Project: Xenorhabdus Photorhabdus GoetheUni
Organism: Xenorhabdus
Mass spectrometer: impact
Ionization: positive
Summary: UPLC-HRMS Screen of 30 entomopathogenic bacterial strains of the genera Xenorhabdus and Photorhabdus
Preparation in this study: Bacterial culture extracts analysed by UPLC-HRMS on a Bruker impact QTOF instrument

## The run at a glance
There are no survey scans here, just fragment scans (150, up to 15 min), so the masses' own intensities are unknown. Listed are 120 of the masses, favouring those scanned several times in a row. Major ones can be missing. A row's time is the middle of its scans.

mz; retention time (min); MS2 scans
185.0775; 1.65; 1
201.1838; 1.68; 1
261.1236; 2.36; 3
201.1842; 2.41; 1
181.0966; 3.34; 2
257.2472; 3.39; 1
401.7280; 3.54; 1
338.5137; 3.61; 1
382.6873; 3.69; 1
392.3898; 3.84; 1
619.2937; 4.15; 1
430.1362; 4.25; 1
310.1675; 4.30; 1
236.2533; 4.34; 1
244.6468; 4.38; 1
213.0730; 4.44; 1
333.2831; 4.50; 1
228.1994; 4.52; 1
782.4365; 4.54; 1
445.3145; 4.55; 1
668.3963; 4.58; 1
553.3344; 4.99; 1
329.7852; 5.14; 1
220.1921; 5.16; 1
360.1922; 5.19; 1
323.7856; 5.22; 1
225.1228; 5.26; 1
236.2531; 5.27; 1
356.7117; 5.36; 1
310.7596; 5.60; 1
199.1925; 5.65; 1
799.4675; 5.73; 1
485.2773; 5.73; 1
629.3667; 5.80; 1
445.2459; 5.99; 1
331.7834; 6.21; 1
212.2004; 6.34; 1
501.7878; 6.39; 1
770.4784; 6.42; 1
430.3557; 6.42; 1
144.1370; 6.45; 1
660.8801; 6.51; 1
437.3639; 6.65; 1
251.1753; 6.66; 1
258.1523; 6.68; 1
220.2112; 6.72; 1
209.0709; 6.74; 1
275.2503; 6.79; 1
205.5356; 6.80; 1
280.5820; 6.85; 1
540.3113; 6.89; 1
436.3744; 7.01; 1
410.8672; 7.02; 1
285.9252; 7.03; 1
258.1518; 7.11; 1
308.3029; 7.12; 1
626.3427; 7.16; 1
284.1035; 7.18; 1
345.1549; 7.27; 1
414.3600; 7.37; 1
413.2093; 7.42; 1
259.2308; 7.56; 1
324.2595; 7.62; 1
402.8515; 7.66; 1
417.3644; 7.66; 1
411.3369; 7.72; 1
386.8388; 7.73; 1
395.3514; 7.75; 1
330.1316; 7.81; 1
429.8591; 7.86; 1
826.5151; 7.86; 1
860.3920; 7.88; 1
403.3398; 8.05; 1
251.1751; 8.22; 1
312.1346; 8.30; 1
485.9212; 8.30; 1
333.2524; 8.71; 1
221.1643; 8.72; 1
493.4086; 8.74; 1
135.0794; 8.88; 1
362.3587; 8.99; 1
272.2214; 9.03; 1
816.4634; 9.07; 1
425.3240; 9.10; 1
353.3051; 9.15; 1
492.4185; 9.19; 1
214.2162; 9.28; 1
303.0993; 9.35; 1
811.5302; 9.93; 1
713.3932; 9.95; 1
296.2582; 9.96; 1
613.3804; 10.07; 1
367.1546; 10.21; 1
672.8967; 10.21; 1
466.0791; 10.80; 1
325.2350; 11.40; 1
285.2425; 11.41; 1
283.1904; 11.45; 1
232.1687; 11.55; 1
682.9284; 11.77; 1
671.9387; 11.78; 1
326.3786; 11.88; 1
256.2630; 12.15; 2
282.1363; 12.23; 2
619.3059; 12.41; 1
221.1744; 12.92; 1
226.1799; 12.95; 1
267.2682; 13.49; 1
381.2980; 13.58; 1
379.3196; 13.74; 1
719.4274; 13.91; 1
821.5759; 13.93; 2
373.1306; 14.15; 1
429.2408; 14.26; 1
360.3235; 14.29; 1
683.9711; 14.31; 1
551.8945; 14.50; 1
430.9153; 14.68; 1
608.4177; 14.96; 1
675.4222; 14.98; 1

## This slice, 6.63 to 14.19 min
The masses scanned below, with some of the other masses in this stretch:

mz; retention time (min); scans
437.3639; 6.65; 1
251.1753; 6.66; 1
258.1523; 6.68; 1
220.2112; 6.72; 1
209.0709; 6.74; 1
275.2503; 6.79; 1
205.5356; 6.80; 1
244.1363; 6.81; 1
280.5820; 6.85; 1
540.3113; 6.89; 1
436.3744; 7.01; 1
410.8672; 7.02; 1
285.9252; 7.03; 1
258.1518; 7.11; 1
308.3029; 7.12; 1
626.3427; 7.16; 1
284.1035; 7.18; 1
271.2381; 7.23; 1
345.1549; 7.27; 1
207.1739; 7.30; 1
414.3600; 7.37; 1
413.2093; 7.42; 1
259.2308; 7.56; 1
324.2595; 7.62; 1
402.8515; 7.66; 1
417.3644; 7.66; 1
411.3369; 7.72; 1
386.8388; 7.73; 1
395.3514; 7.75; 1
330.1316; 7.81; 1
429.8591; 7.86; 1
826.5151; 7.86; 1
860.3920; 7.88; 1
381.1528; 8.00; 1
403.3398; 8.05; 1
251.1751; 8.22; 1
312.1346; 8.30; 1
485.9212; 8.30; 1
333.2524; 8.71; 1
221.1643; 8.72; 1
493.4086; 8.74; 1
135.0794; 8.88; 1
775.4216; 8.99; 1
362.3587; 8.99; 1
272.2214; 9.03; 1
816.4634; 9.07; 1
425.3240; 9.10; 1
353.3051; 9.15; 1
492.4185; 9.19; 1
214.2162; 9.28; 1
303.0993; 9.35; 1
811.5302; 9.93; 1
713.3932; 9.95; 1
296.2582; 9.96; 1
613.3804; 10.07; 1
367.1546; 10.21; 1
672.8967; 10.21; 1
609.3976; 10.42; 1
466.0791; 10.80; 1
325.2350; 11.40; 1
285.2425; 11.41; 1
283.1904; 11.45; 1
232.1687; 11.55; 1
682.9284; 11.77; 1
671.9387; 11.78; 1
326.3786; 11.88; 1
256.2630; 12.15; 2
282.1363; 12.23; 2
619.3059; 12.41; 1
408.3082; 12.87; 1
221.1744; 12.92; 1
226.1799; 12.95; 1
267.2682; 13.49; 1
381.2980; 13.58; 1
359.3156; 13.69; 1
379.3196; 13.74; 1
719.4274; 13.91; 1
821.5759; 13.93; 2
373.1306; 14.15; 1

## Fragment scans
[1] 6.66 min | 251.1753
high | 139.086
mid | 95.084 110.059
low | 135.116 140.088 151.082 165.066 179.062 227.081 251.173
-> Best ion formula, uncertain: C14H23N2O2+. Confidence 0.58.
Peak formulas, by exact mass:
- 95.084: C7H11+
- 110.059: C6H8NO+
- 135.116: C10H15+
- 139.086: C7H11N2O+
- 165.066: C8H9N2O2+
- 251.173: C14H23N2O2+ precursor
Ranked candidates for C14H22N2O2 [M+H]+:
- 0.23 Pyrrolizixenamide D, CC(C)CCCC(=O)NC1=CC(=O)C2CCCN12
- 0.15 Pyrrolizixenamide B, CCCCCCC(=O)NC1=CC(=O)C2CCCN12
- 0.03 CCC(C)CCC(=O)NC1=CC(=O)C2CCCN12 (in silico)
- 0.59 other

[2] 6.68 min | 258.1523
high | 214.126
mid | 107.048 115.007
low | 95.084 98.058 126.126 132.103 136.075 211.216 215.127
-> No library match. Tentative formulas, best first: C13H24NO2S+ 0.29. Small ions: 126.126 C8H16N+.

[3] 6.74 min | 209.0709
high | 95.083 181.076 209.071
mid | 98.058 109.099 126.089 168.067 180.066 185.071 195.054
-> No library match. Formula: undetermined. Neutral losses: CO to 181.076.

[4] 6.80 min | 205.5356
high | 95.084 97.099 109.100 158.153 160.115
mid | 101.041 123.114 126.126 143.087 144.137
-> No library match. Formula: undetermined.

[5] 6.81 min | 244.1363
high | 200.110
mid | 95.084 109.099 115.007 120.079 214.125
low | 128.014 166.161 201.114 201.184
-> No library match. Tentative formulas, best first: C12H22NO2S+ 0.51. Top candidate: [M+H]+ of C12H21NO2S. Under C12H22NO2S+: peaks explained: 214.125 C11H20NOS+, 200.110 C10H18NOS+, 128.014 C5H6NOS+, 120.079 C8H10N+, 109.099 C8H13+, 95.084 C7H11+. Neutral losses: CH2O to 214.125.

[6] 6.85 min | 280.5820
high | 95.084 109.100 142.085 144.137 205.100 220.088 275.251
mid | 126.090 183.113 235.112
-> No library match. Formula: undetermined.

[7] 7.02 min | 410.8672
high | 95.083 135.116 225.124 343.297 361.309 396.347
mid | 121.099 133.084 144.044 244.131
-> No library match. Formula: undetermined.

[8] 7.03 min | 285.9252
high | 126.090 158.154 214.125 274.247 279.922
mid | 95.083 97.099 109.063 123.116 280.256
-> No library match. Formula: undetermined.

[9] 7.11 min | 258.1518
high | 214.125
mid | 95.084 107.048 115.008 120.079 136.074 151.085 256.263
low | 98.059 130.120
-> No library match. Tentative formulas, best first: C13H24NO2S+ 0.32.

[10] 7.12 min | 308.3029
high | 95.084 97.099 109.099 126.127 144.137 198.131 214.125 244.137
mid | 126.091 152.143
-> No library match. Formula: undetermined. Small ions: 152.143 C10H18N+, 126.127 C8H16N+, 97.099 C7H13+.

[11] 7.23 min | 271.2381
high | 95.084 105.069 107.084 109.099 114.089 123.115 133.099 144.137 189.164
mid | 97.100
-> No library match. Tentative formulas, best first: C15H31N2O2+ 0.66. Top candidate: [M+H]+ of C15H30N2O2. Under C15H31N2O2+: assigned product ions: 189.164 C14H21+, 144.137 C8H18NO+, 133.099 C10H13+, 123.115 C9H15+, 114.089 C6H12NO+, 109.099 C8H13+, 107.084 C8H11+, 105.069 C8H9+, 97.100 C7H13+, 95.084 C7H11+.

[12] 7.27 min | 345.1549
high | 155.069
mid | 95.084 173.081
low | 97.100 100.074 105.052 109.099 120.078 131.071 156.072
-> Ion formula C16H25O8+; adduct and structure open. Confidence 0.98.
Peak formulas, by exact mass:
- 95.084: C7H11+
- 97.100: C7H13+
- 105.052: C4H9O3+
- 109.099: C8H13+
- 155.069: C8H11O3+

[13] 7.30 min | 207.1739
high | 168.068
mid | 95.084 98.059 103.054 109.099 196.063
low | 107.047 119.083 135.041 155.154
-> Best ion formula, uncertain: C14H23O+. Much of the strong signal is not assigned to this ion.

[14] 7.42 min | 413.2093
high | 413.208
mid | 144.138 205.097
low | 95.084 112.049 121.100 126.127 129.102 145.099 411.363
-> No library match. Tentative formulas, best first: C20H33N2O5S+ 0.08. Small ions: 126.127 C8H16N+.

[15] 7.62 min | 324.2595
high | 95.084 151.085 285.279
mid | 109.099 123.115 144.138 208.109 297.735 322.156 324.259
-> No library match. Formula: undetermined.

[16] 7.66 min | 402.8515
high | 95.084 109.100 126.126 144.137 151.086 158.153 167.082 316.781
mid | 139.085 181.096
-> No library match. Formula: undetermined. Small ions: 126.126 C8H16N+.

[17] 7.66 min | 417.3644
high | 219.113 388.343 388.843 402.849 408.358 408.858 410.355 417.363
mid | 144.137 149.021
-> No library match. Formula: undetermined.

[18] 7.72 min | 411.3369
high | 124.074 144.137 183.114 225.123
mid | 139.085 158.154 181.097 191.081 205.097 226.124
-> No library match. Tentative formulas, best first: C27H43N2O+ 0.16.

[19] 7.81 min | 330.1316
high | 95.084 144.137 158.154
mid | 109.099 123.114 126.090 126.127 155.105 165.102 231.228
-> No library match. Formula: undetermined. Small ions: 158.154 C9H20NO+, 126.127 C8H16N+.

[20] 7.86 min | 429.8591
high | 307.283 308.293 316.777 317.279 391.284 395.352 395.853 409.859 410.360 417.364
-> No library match. Formula: undetermined.

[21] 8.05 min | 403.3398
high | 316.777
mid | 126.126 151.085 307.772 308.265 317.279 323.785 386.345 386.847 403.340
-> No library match. Formula: undetermined. Small ions: 126.126 C8H16N+.

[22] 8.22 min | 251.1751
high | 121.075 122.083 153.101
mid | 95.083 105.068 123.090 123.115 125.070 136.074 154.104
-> C14H23N2O2+; most likely C14H22N2O2 as [M+H]+. No structure assigned. A better scan would help confirm this. Confidence 0.80.
Peak formulas, by exact mass:
- 95.083: C7H11+
- 105.068: C8H9+
- 121.075: C7H9N2+
- 123.090: C7H11N2+
- 123.115: C9H15+
- 125.070: C6H9N2O+
- 136.074: C8H10NO+
- 153.101: C8H13N2O+

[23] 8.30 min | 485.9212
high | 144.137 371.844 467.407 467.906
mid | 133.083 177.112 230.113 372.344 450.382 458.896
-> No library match. Formula: undetermined. Neutral losses: H2O to 467.906.

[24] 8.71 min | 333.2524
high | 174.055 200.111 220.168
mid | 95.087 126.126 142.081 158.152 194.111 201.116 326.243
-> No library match. Formula: undetermined. Small ions: 126.126 C8H16N+.

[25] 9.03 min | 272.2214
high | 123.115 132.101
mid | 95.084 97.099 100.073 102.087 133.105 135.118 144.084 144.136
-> Ion formula C15H30NO3+; adduct and structure open. Confidence 0.98.
Peak formulas, by exact mass:
- 95.084: C7H11+
- 97.099: C7H13+
- 100.073: C5H10NO+
- 123.115: C9H15+
- 132.101: C6H14NO2+
- 144.136: C8H18NO+

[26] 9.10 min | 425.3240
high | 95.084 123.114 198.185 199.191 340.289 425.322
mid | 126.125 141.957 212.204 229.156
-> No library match. Formula: undetermined. Small ions: 126.125 C8H16N+.

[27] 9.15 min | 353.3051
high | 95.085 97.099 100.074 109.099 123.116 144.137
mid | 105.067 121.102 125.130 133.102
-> Best ion formula, uncertain: C22H41O3+.

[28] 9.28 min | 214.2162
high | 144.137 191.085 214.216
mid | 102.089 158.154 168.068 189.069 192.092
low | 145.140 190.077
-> C13H28NO+; most likely C13H27NO as [M+H]+. No structure assigned. Confidence 0.96.
Peak formulas, by exact mass:
- 102.089: C5H12NO+
- 144.137: C8H18NO+
- 158.154: C9H20NO+
- 214.216: C13H28NO+ precursor
Ranked candidates for C13H27NO [M+H]+:
- 0.19 N-pentyloctanamide, CCCCCCCC(=O)NCCCCC
- 0.04 N-(2,2-dimethylpropyl)octanamide, CCCCCCCC(=O)NCC(C)(C)C
- 0.04 6-methyl-N-pentylheptanamide, CCCCCNC(=O)CCCCC(C)C
- 0.73 other

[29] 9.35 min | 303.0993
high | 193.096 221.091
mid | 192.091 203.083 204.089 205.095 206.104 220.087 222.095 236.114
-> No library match. Tentative formulas, best first: C10H20N2NaO5S+ 0.46; C12H19N2O5S+ 0.09.

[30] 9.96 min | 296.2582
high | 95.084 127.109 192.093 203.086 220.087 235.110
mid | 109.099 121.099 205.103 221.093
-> Best ion formula, uncertain: C18H34NO2+. A better scan would help confirm this. Much of the strong signal is not assigned to this ion.

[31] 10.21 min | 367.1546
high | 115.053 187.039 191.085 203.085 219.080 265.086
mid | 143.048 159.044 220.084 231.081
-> C22H23O5+; most likely C22H22O5 as [M+H]+. No structure assigned. Confidence 0.81.
Peak formulas, by exact mass:
- 115.053: C9H7+
- 143.048: C10H7O+
- 159.044: C10H7O2+
- 187.039: C11H7O3+
- 191.085: C15H11+
- 203.085: C16H11+
- 219.080: C16H11O+
- 231.081: C17H11O+
- 265.086: C17H13O3+

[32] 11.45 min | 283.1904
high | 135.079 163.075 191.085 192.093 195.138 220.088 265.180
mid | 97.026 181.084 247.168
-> Best ion formula, uncertain: C16H27O4+. This spectrum alone may not be enough to confirm it. Confidence 0.53.
Peak formulas, by exact mass:
- 97.026: C5H5O2+
- 135.079: C9H11O+
- 181.084: C10H13O3+
- 195.138: C12H19O2+
- 247.168: C16H23O2+
- 265.180: C16H25O3+

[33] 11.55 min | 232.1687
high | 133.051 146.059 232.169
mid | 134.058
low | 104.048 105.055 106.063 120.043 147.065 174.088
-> C15H22NO+; most likely C15H21NO as [M+H]+. No structure assigned. Confidence 0.99.
Peak formulas, by exact mass:
- 104.048: C7H6N+
- 106.063: C7H8N+
- 120.043: C7H6NO+
- 134.058: C8H8NO+
- 146.059: C9H8NO+
- 232.169: C15H22NO+ precursor
Ranked candidates for C15H21NO [M+H]+:
- 0.49 2-octyl-1,3-benzoxazole, CCCCCCCCc1nc2ccccc2o1
- 0.51 other

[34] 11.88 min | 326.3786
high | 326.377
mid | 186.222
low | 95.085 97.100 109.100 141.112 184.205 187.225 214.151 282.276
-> [M]+ of C22H48N; probably Didecyl-dimethylammonium, CCCCCCCCCC[N+](C)(C)CCCCCCCCCC or a near isomer. Confidence 0.88. Class: Organonitrogen compounds.
Peak formulas, by exact mass:
- 184.205: C12H26N+
- 186.222: C12H28N+
- 326.377: C22H48N+ precursor
Ranked candidates for C22H48N [M]+:
- 0.39 Didecyl-dimethylammonium, CCCCCCCCCC[N+](C)(C)CCCCCCCCCC
- 0.61 other

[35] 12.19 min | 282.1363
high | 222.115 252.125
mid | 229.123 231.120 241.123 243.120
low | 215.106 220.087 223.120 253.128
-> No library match. Formula: undetermined. Neutral losses: CH2O to 252.125, C2H4O2 to 222.115.

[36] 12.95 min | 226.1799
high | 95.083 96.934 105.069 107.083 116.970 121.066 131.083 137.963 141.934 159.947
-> Best ion formula, uncertain: C13H24NO2+. A better scan would help confirm this. Much of the strong signal is not assigned to this ion.

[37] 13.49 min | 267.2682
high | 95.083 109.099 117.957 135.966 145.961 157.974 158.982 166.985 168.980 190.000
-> Best ion formula, uncertain: C18H35O+. A better scan would help confirm this. Much of the strong signal is not assigned to this ion.

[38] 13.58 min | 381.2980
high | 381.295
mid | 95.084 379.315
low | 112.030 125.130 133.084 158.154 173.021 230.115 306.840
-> Best ion formula, uncertain: C21H42NaO4+. A better scan would help confirm this.

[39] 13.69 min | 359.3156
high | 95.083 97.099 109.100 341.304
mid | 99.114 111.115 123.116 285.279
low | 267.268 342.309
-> Lipid MG 18:0 (C21H42O4, [M+H]+); chains and positions are not fixed. Confidence 0.90.
Peak formulas, by exact mass:
- 95.083: C7H11+
- 97.099: C7H13+
- 99.114: C7H15+
- 109.100: C8H13+
- 111.115: C8H15+
- 123.116: C9H15+
- 267.268: C18H35O+
- 285.279: C18H37O2+
- 341.304: C21H41O3+

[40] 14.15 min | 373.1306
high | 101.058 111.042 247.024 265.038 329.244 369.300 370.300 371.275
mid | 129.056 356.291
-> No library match. Formula: undetermined.

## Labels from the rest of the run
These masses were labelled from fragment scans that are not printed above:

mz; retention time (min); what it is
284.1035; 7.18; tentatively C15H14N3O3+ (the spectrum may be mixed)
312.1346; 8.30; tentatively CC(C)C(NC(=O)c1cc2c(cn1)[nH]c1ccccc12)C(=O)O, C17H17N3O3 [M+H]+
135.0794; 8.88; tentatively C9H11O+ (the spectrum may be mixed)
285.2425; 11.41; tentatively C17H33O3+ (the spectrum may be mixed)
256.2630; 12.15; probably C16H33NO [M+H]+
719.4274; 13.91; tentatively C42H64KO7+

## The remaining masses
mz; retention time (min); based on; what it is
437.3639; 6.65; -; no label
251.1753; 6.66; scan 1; tentatively C14H23N2O2+
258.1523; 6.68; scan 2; no label
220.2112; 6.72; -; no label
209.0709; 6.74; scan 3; no label
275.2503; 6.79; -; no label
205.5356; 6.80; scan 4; no label
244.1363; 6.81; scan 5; no label
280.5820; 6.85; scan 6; no label
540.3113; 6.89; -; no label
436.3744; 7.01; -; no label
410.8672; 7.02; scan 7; no label
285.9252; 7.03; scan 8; no label
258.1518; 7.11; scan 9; no label
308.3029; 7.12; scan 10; no label
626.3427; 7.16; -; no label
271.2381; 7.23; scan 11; no label
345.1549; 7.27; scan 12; C16H25O8+
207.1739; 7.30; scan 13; tentatively C14H23O+ (the spectrum may be mixed)
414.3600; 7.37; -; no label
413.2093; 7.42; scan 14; no label
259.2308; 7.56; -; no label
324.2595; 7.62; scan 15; no label
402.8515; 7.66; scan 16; no label
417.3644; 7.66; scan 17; no label
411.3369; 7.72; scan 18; no label
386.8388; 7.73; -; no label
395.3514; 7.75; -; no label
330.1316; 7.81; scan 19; no label
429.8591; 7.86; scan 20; no label
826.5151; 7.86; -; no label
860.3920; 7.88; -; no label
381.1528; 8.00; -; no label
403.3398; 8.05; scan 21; no label
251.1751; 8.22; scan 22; probably C14H22N2O2 [M+H]+
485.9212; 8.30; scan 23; no label
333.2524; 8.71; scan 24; no label
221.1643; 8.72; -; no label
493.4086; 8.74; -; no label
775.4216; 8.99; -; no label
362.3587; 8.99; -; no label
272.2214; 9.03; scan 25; C15H30NO3+
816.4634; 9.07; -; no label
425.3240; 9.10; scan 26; no label
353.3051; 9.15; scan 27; tentatively C22H41O3+
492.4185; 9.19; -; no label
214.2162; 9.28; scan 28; probably C13H27NO [M+H]+
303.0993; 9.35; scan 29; no label
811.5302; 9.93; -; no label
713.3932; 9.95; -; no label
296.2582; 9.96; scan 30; tentatively C18H34NO2+ (the spectrum may be mixed)
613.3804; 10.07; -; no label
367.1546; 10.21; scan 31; probably C22H22O5 [M+H]+
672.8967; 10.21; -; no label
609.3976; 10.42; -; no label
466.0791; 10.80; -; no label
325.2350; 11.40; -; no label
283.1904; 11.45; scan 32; tentatively C16H27O4+
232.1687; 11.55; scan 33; probably C15H21NO [M+H]+
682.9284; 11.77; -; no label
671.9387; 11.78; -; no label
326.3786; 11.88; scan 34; likely Didecyl-dimethylammonium or an isomer, C22H48N [M]+, usually a lab contaminant
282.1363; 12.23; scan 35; no label
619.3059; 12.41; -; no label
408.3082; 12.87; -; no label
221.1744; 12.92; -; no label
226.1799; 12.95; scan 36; tentatively C13H24NO2+ (the spectrum may be mixed)
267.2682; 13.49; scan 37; tentatively C18H35O+ (the spectrum may be mixed)
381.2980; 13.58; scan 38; tentatively C21H42NaO4+
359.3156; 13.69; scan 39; MG 18:0, C21H42O4 [M+H]+
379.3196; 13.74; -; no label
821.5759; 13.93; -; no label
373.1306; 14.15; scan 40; no label